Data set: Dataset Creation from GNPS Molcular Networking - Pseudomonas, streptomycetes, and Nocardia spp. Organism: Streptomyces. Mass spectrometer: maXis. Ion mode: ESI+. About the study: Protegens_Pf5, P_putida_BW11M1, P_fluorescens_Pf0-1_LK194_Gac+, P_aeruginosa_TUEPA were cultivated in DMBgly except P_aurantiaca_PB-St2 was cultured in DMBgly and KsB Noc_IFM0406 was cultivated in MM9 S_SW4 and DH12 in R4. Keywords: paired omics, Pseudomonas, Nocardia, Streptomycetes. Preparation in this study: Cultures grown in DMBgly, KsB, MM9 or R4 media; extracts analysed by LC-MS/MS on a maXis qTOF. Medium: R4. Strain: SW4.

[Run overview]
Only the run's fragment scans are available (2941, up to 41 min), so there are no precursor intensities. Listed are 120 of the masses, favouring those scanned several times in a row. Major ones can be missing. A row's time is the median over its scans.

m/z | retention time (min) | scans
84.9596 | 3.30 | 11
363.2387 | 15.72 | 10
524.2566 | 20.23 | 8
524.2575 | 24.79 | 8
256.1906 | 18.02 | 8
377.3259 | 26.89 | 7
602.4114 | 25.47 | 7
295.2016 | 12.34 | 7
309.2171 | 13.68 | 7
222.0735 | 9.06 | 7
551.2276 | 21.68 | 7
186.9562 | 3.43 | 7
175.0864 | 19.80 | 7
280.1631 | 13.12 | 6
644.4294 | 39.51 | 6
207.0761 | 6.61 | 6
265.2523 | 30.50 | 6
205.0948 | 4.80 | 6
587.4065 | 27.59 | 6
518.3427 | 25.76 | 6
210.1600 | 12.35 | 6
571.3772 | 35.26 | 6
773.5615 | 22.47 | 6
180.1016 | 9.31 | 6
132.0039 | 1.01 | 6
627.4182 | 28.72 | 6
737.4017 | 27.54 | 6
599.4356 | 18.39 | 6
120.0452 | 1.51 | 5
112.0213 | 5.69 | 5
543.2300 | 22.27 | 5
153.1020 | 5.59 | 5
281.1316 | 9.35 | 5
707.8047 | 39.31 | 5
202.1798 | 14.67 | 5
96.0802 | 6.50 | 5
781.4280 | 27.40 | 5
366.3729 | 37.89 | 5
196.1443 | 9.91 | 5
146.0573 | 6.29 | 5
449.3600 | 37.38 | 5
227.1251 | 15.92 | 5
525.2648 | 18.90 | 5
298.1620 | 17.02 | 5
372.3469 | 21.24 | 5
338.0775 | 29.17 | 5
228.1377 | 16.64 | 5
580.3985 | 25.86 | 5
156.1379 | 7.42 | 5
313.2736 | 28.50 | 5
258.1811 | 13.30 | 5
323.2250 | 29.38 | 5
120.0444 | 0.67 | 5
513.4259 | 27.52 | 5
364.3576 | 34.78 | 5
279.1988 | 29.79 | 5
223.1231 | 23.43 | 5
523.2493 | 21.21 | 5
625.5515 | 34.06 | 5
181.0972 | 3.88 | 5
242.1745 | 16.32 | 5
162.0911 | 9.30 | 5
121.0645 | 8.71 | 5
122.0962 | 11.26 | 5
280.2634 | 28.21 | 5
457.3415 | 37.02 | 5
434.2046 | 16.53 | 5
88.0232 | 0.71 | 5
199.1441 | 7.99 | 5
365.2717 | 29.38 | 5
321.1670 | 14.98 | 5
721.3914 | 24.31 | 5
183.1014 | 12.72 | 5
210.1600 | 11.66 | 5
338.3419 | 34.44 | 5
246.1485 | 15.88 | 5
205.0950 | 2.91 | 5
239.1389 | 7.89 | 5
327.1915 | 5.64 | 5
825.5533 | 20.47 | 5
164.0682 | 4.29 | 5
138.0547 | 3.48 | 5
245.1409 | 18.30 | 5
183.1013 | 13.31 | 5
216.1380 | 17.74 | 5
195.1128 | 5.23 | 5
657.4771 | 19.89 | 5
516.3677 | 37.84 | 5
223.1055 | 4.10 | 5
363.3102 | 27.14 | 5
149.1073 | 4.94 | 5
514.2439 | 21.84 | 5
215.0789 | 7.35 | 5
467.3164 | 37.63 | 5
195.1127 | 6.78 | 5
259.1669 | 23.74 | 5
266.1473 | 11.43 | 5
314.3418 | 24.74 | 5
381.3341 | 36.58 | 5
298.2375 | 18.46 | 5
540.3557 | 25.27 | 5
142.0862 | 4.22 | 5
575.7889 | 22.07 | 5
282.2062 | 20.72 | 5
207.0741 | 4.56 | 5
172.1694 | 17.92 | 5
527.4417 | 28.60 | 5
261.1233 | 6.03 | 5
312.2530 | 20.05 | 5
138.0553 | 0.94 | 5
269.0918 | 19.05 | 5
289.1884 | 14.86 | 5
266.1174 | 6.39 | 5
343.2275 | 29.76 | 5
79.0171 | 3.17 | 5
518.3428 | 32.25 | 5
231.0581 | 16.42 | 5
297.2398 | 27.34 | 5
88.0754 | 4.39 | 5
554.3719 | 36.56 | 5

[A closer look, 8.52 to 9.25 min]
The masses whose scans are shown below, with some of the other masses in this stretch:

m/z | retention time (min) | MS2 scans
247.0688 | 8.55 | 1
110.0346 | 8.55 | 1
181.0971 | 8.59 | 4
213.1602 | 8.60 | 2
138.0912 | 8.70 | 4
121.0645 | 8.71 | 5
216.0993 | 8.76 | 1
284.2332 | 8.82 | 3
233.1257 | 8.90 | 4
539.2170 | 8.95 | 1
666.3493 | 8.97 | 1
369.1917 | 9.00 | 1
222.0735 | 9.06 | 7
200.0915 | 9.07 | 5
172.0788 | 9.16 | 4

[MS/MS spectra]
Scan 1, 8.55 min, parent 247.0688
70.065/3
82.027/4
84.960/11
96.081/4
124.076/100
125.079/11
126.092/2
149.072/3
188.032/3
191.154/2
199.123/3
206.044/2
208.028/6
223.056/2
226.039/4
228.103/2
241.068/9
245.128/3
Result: Best ion formula, uncertain: C10H12N2NaO4+. Confidence 0.68.
Peak assignments: 124.076 = C7H10NO+ (C3H2NNaO3 lost)

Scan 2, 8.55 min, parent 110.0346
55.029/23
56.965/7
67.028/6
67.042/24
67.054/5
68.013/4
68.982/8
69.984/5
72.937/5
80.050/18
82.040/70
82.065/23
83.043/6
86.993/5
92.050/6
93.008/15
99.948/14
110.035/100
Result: C4H4N3O+; most likely C4H3N3O as [M+H]+. No structure assigned. Confidence 0.91.
Peak assignments: 55.029 = C2H3N2+ (C2HNO lost) | 67.028 = C3H3N2+ (HNCO lost) | 68.013 = C3H2NO+ (CH2N2 lost) | 82.040 = C3H4N3+ (CO lost) | 93.008 = C4HN2O+ (NH3 lost) | 110.035 = C4H4N3O+ precursor

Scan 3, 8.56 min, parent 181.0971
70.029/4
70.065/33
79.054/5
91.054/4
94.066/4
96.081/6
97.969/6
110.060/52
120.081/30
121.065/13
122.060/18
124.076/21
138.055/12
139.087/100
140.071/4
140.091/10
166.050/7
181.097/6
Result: Composition C9H13N2O2+; not identified further. Confidence 1.00.
Peak assignments: 70.029 = C3H4NO+ (C6H9NO lost) | 70.065 = C4H8N+ (C5H5NO2 lost) | 79.054 = C6H7+ (C3H6N2O2 lost) | 96.081 = C6H10N+ (C3H3NO2 lost) | 110.060 = C6H8NO+ (C3H5NO lost) | 120.081 = C8H10N+ (CH3NO2 lost) | 121.065 = C8H9O+ (CH4N2O lost) | 122.060 = C7H8NO+ (C2H5NO lost) | 124.076 = C7H10NO+ (C2H3NO lost) | 138.055 = C7H8NO2+ (C2H5N lost) | 139.087 = C7H11N2O+ (C2H2O lost) | 140.071 = C7H10NO2+ (C2H3N lost) | 181.097 = C9H13N2O2+ precursor

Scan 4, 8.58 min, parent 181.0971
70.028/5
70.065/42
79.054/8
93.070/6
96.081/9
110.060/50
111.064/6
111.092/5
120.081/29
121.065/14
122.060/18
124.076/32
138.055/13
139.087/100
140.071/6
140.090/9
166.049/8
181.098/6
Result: Composition C9H13N2O2+; not identified further. Confidence 1.00.
Peak assignments: 70.028 = C3H4NO+ (C6H9NO lost) | 70.065 = C4H8N+ (C5H5NO2 lost) | 79.054 = C6H7+ (C3H6N2O2 lost) | 93.070 = C7H9+ (C2H4N2O2 lost) | 96.081 = C6H10N+ (C3H3NO2 lost) | 110.060 = C6H8NO+ (C3H5NO lost) | 111.092 = C6H11N2+ (C3H2O2 lost) | 120.081 = C8H10N+ (CH3NO2 lost) | 121.065 = C8H9O+ (CH4N2O lost) | 122.060 = C7H8NO+ (C2H5NO lost) | 124.076 = C7H10NO+ (C2H3NO lost) | 138.055 = C7H8NO2+ (C2H5N lost) | 139.087 = C7H11N2O+ (C2H2O lost) | 140.071 = C7H10NO2+ (C2H3N lost) | 181.098 = C9H13N2O2+ precursor

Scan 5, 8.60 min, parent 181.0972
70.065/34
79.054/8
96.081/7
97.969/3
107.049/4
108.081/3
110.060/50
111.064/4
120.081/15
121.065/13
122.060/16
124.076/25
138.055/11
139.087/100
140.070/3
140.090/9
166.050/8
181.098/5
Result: Composition C9H13N2O2+; not identified further. Confidence 1.00.
Peak assignments: 70.065 = C4H8N+ (C5H5NO2 lost) | 79.054 = C6H7+ (C3H6N2O2 lost) | 96.081 = C6H10N+ (C3H3NO2 lost) | 107.049 = C7H7O+ (C2H6N2O lost) | 110.060 = C6H8NO+ (C3H5NO lost) | 120.081 = C8H10N+ (CH3NO2 lost) | 121.065 = C8H9O+ (CH4N2O lost) | 122.060 = C7H8NO+ (C2H5NO lost) | 124.076 = C7H10NO+ (C2H3NO lost) | 138.055 = C7H8NO2+ (C2H5N lost) | 139.087 = C7H11N2O+ (C2H2O lost) | 181.098 = C9H13N2O2+ precursor

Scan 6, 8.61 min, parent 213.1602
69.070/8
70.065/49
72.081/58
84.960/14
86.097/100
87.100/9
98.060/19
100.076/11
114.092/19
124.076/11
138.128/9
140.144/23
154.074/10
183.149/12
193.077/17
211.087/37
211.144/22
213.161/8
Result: Best ion formula, uncertain: C11H21N2O2+. Confidence 0.83. Likely class: Carboxylic acids and derivatives.
Peak assignments: 69.070 = C5H9+ (C6H12N2O2 lost) | 70.065 = C4H8N+ (C7H13NO2 lost) | 72.081 = C4H10N+ (C7H11NO2 lost) | 86.097 = C5H12N+ (C6H9NO2 lost) | 98.060 = C5H8NO+ (C6H13NO lost) | 100.076 = C5H10NO+ (C6H11NO lost) | 114.092 = C6H12NO+ (C5H9NO lost) | 124.076 = C7H10NO+ (C4H11NO lost) | 138.128 = C9H16N+ (C2H5NO2 lost) | 140.144 = C9H18N+ (C2H3NO2 lost) | 183.149 = C10H19N2O+ (CH2O lost) | 213.161 = C11H21N2O2+ precursor

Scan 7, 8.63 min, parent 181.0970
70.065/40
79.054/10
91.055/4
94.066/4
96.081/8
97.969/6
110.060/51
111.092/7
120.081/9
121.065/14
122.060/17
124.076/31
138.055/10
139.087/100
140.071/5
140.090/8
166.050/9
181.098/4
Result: Composition C9H13N2O2+; not identified further. Confidence 1.00.
Peak assignments: 70.065 = C4H8N+ (C5H5NO2 lost) | 79.054 = C6H7+ (C3H6N2O2 lost) | 94.066 = C6H8N+ (C3H5NO2 lost) | 96.081 = C6H10N+ (C3H3NO2 lost) | 110.060 = C6H8NO+ (C3H5NO lost) | 111.092 = C6H11N2+ (C3H2O2 lost) | 120.081 = C8H10N+ (CH3NO2 lost) | 121.065 = C8H9O+ (CH4N2O lost) | 122.060 = C7H8NO+ (C2H5NO lost) | 124.076 = C7H10NO+ (C2H3NO lost) | 138.055 = C7H8NO2+ (C2H5N lost) | 139.087 = C7H11N2O+ (C2H2O lost) | 140.071 = C7H10NO2+ (C2H3N lost) | 181.098 = C9H13N2O2+ precursor

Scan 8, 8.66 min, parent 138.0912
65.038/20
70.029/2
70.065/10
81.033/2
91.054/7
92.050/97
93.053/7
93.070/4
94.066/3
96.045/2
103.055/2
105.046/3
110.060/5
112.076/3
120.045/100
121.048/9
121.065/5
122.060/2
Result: Composition C8H12NO+; not identified further. Confidence 0.99.
Peak assignments: 65.038 = C5H5+ (C3H7NO lost) | 70.065 = C4H8N+ (C4H4O lost) | 91.054 = C7H7+ (CH5NO lost) | 92.050 = C6H6N+ (C2H6O lost) | 110.060 = C6H8NO+ (C2H4 lost) | 121.065 = C8H9O+ (NH3 lost)

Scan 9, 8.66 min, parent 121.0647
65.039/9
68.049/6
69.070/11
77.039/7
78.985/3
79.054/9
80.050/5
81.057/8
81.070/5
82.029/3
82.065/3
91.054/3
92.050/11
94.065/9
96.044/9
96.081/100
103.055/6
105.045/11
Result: Composition C8H9O+; not identified further. Some main peaks are unassigned, so the spectrum may be mixed.

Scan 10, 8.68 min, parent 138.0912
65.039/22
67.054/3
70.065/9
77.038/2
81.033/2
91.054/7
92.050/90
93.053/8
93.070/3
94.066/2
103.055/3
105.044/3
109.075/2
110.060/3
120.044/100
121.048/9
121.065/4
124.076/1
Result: Composition C8H12NO+; not identified further. Confidence 0.99.
Peak assignments: 65.039 = C5H5+ (C3H7NO lost) | 70.065 = C4H8N+ (C4H4O lost) | 91.054 = C7H7+ (CH5NO lost) | 92.050 = C6H6N+ (C2H6O lost) | 121.065 = C8H9O+ (NH3 lost)

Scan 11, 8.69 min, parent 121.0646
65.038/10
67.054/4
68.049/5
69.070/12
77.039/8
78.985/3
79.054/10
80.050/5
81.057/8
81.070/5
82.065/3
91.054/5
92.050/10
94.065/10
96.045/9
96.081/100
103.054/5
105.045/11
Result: Composition C8H9O+; not identified further. Some main peaks are unassigned, so the spectrum may be mixed.

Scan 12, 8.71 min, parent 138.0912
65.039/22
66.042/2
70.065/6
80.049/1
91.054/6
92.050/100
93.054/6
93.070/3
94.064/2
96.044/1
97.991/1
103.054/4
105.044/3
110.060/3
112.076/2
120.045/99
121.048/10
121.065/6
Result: Composition C8H12NO+; not identified further. Confidence 0.99.
Peak assignments: 65.039 = C5H5+ (C3H7NO lost) | 70.065 = C4H8N+ (C4H4O lost) | 91.054 = C7H7+ (CH5NO lost) | 92.050 = C6H6N+ (C2H6O lost) | 103.054 = C8H7+ (H2O + NH3 lost) | 121.065 = C8H9O+ (NH3 lost)

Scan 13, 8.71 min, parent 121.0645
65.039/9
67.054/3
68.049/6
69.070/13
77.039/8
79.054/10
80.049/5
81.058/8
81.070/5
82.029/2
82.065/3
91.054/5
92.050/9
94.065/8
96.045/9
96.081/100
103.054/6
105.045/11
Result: Composition C8H9O+; not identified further. Some main peaks are unassigned, so the spectrum may be mixed.

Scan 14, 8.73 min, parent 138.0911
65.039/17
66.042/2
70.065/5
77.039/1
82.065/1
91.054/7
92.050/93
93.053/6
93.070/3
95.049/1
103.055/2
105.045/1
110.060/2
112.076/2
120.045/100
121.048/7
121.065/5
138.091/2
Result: Composition C8H12NO+; not identified further. Confidence 0.99.
Peak assignments: 65.039 = C5H5+ (C3H7NO lost) | 70.065 = C4H8N+ (C4H4O lost) | 91.054 = C7H7+ (CH5NO lost) | 92.050 = C6H6N+ (C2H6O lost) | 121.065 = C8H9O+ (NH3 lost) | 138.091 = C8H12NO+ precursor

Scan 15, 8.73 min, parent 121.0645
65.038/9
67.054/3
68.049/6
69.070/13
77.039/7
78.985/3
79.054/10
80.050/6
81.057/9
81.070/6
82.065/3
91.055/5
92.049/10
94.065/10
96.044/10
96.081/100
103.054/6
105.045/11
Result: Composition C8H9O+; not identified further. Some main peaks are unassigned, so the spectrum may be mixed.

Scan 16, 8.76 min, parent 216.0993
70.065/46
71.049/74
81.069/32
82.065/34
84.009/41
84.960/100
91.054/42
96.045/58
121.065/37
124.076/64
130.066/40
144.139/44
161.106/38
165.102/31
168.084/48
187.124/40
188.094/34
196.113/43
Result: Low-mass fragments fit 124.076 C7H10NO+, 121.065 C8H9O+, 96.045 C5H6NO+, 91.054 C7H7+, 82.065 C5H8N+, 70.065 C4H8N+.

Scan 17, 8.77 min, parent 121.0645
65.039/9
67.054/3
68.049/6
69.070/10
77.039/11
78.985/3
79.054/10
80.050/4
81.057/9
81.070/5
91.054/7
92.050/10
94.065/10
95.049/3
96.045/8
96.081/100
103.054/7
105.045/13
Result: Composition C8H9O+; not identified further. Some main peaks are unassigned, so the spectrum may be mixed.

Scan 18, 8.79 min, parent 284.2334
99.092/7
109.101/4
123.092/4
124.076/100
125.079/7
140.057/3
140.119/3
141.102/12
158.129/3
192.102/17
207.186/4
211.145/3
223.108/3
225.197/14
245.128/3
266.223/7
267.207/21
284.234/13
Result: C15H30N3O2+; most likely C15H29N3O2 as [M+H]+. No structure assigned. Confidence 0.83.
Peak assignments: 99.092 = C5H11N2+ (C10H19NO2 lost) | 123.092 = C7H11N2+ (C8H19NO2 lost) | 124.076 = C7H10NO+ (C8H20N2O lost) | 141.102 = C7H13N2O+ (C8H17NO lost) | 207.186 = C13H23N2+ (C2H7NO2 lost) | 225.197 = C13H25N2O+ (C2H5NO lost) | 266.223 = C15H28N3O+ (H2O lost) | 267.207 = C15H27N2O2+ (NH3 lost) | 284.234 = C15H30N3O2+ precursor

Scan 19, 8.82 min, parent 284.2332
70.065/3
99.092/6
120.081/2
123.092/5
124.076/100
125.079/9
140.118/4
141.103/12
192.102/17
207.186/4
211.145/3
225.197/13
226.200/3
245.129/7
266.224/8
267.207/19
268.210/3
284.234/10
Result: C15H30N3O2+; most likely C15H29N3O2 as [M+H]+. No structure assigned. Confidence 0.83.
Peak assignments: 99.092 = C5H11N2+ (C10H19NO2 lost) | 123.092 = C7H11N2+ (C8H19NO2 lost) | 124.076 = C7H10NO+ (C8H20N2O lost) | 141.103 = C7H13N2O+ (C8H17NO lost) | 225.197 = C13H25N2O+ (C2H5NO lost) | 266.224 = C15H28N3O+ (H2O lost) | 267.207 = C15H27N2O2+ (NH3 lost) | 284.234 = C15H30N3O2+ precursor

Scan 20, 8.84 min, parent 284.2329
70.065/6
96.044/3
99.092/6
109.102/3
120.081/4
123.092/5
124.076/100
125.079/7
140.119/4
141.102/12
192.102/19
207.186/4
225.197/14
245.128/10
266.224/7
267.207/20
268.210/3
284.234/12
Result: C15H30N3O2+; most likely C15H29N3O2 as [M+H]+. No structure assigned. Confidence 0.83.
Peak assignments: 70.065 = C4H8N+ | 99.092 = C5H11N2+ (C10H19NO2 lost) | 123.092 = C7H11N2+ (C8H19NO2 lost) | 124.076 = C7H10NO+ (C8H20N2O lost) | 141.102 = C7H13N2O+ (C8H17NO lost) | 225.197 = C13H25N2O+ (C2H5NO lost) | 266.224 = C15H28N3O+ (H2O lost) | 267.207 = C15H27N2O2+ (NH3 lost) | 284.234 = C15H30N3O2+ precursor

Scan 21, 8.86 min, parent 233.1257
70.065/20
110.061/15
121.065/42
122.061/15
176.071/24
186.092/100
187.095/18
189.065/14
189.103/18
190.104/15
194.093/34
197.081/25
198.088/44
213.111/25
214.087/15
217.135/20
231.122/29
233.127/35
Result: Composition C11H18N2NaO2+; not identified further. This ion alone may not settle the call.

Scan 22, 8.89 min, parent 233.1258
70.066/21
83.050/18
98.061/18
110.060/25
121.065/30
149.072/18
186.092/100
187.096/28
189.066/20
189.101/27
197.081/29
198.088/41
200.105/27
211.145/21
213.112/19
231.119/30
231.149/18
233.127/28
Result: Composition C11H18N2NaO2+; not identified further. This ion alone may not settle the call.

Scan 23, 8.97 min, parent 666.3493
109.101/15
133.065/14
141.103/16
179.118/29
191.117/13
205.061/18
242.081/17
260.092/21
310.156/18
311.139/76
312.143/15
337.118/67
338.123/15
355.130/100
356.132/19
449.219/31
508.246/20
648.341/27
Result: Formula C38H46F3N3O4 ([M+H]+), rings plus double bonds: 16. No structure assigned.
Peak assignments: 109.101 = C8H13+ | 133.065 = C9H9O+ | 141.103 = C7H13N2O+ | 179.118 = C10H15N2O+ | 191.117 = C11H15N2O+ | 242.081 = C14H12NO3+ | 260.092 = C14H14NO4+ | 311.139 = C18H19N2O3+ | 337.118 = C19H17N2O4+ | 449.219 = C25H30F3NO3+• | 508.246 = C31H33F3NO2+ (C7H14N2O2 lost) | 648.341 = C38H45F3N3O3+ (H2O lost)

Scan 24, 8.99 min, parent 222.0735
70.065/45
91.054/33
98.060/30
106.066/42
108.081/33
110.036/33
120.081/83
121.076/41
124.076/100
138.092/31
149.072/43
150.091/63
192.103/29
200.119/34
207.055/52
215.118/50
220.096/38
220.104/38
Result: Composition C9H13NNaO4+; not identified further. This ion alone may not settle the call.

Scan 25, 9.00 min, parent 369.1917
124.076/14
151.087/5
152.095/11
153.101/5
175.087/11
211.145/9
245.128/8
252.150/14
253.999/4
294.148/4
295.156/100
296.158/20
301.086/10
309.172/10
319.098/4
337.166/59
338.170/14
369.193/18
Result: Best ion formula, uncertain: C20H25N4O3+. Confidence 0.59.
Peak assignments: 124.076 = C7H10NO+ | 151.087 = C8H11N2O+ | 152.095 = C8H12N2O+• | 175.087 = C10H11N2O+ (C10H14N2O2 lost) | 211.145 = C11H19N2O2+ (C9H6N2O lost) | 245.128 = C14H17N2O2+ (C6H8N2O lost) | 252.150 = C16H18N3+ (C4H7NO3 lost) | 295.156 = C17H19N4O+ (C3H6O2 lost) | 309.172 = C18H21N4O+ (C2H4O2 lost) | 337.166 = C19H21N4O2+ (CH4O lost) | 369.193 = C20H25N4O3+ precursor

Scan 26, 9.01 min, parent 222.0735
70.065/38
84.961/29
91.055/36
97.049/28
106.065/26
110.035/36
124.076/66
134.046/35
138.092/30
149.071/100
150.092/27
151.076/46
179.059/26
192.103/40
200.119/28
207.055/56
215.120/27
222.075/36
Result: Composition C9H13NNaO4+; not identified further. This ion alone may not settle the call.

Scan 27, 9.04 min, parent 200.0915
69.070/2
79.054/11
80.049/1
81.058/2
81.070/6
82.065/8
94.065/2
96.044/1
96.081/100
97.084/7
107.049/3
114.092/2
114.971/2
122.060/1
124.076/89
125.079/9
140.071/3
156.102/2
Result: C9H14NO4+; most likely C9H13NO4 as [M+H]+. No structure assigned. Confidence 0.85.
Peak assignments: 79.054 = C6H7+ (C3H7NO4 lost) | 81.070 = C6H9+ (C3H5NO4 lost) | 82.065 = C5H8N+ (C4H6O4 lost) | 96.081 = C6H10N+ (C3H4O4 lost) | 124.076 = C7H10NO+ (C2H4O3 lost)

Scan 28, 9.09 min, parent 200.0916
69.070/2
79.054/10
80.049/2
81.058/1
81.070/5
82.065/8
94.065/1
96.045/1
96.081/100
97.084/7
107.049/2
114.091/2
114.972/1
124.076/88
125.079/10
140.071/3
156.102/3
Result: Composition C9H14NO4+; not identified further. Confidence 1.00.
Peak assignments: 79.054 = C6H7+ (C3H7NO4 lost) | 81.070 = C6H9+ (C3H5NO4 lost) | 82.065 = C5H8N+ (C4H6O4 lost) | 96.081 = C6H10N+ (C3H4O4 lost) | 124.076 = C7H10NO+ (C2H4O3 lost)

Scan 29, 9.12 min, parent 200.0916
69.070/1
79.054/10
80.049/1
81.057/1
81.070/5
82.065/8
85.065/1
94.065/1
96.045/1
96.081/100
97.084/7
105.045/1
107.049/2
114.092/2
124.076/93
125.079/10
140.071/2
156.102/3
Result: Composition C9H14NO4+; not identified further. Confidence 1.00.
Peak assignments: 79.054 = C6H7+ (C3H7NO4 lost) | 81.070 = C6H9+ (C3H5NO4 lost) | 82.065 = C5H8N+ (C4H6O4 lost) | 96.081 = C6H10N+ (C3H4O4 lost) | 124.076 = C7H10NO+ (C2H4O3 lost)

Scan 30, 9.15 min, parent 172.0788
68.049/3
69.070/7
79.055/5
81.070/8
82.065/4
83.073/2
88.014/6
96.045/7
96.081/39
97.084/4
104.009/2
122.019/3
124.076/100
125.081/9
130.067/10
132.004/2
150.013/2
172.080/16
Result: C8H14NOS+; most likely C8H13NOS as [M+H]+. No structure assigned. Confidence 0.87.
Peak assignments: 69.070 = C5H9+ (C3H5NOS lost) | 79.055 = C6H7+ (C2H7NOS lost) | 81.070 = C6H9+ (C2H5NOS lost) | 96.045 = C5H6NO+ (C3H8S lost) | 96.081 = C6H10N+ (C2H4OS lost) | 124.076 = C7H10NO+ (CH4S lost) | 172.080 = C8H14NOS+ precursor

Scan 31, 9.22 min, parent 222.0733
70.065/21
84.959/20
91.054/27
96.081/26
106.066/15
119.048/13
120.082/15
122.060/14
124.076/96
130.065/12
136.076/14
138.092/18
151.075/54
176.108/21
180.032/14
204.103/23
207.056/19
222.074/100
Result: Comes out with scan 27, and together they fit one molecule, C9H13NO4, as [M+H]+ there and [M+Na]+ here. From this scan alone: Low-mass fragments fit 138.092 C8H12NO+, 136.076 C8H10NO+, 124.076 C7H10NO+, 122.060 C7H8NO+, 106.066 C7H8N+, 96.081 C6H10N+, 91.054 C7H7+, 70.065 C4H8N+.

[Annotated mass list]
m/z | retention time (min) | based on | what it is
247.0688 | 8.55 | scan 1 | tentatively C10H12N2NaO4+
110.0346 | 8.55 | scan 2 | probably C4H3N3O [M+H]+
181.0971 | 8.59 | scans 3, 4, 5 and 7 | C9H13N2O2+
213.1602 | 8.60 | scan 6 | tentatively C11H21N2O2+
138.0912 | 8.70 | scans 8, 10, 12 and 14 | C8H12NO+
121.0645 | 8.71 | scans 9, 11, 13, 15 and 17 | probably C8H9O+ (the spectrum may be mixed)
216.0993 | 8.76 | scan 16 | not assigned
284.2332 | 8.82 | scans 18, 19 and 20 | probably C15H29N3O2 [M+H]+
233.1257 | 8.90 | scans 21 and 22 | probably C11H18N2NaO2+
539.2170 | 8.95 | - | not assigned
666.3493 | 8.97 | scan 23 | probably C38H46F3N3O4 [M+H]+
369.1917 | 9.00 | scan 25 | tentatively C20H25N4O3+
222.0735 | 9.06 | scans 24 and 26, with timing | probably [M+Na]+ of the molecule that gives 200.0915 (C9H13NO4)
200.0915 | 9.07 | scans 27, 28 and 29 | probably C9H13NO4 [M+H]+
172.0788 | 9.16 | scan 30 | probably C8H13NOS [M+H]+

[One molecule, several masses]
- At 9.07 min, 2 masses probably come from one molecule, C9H13NO4: 200.0915 [M+H]+ and 222.0735 [M+Na]+.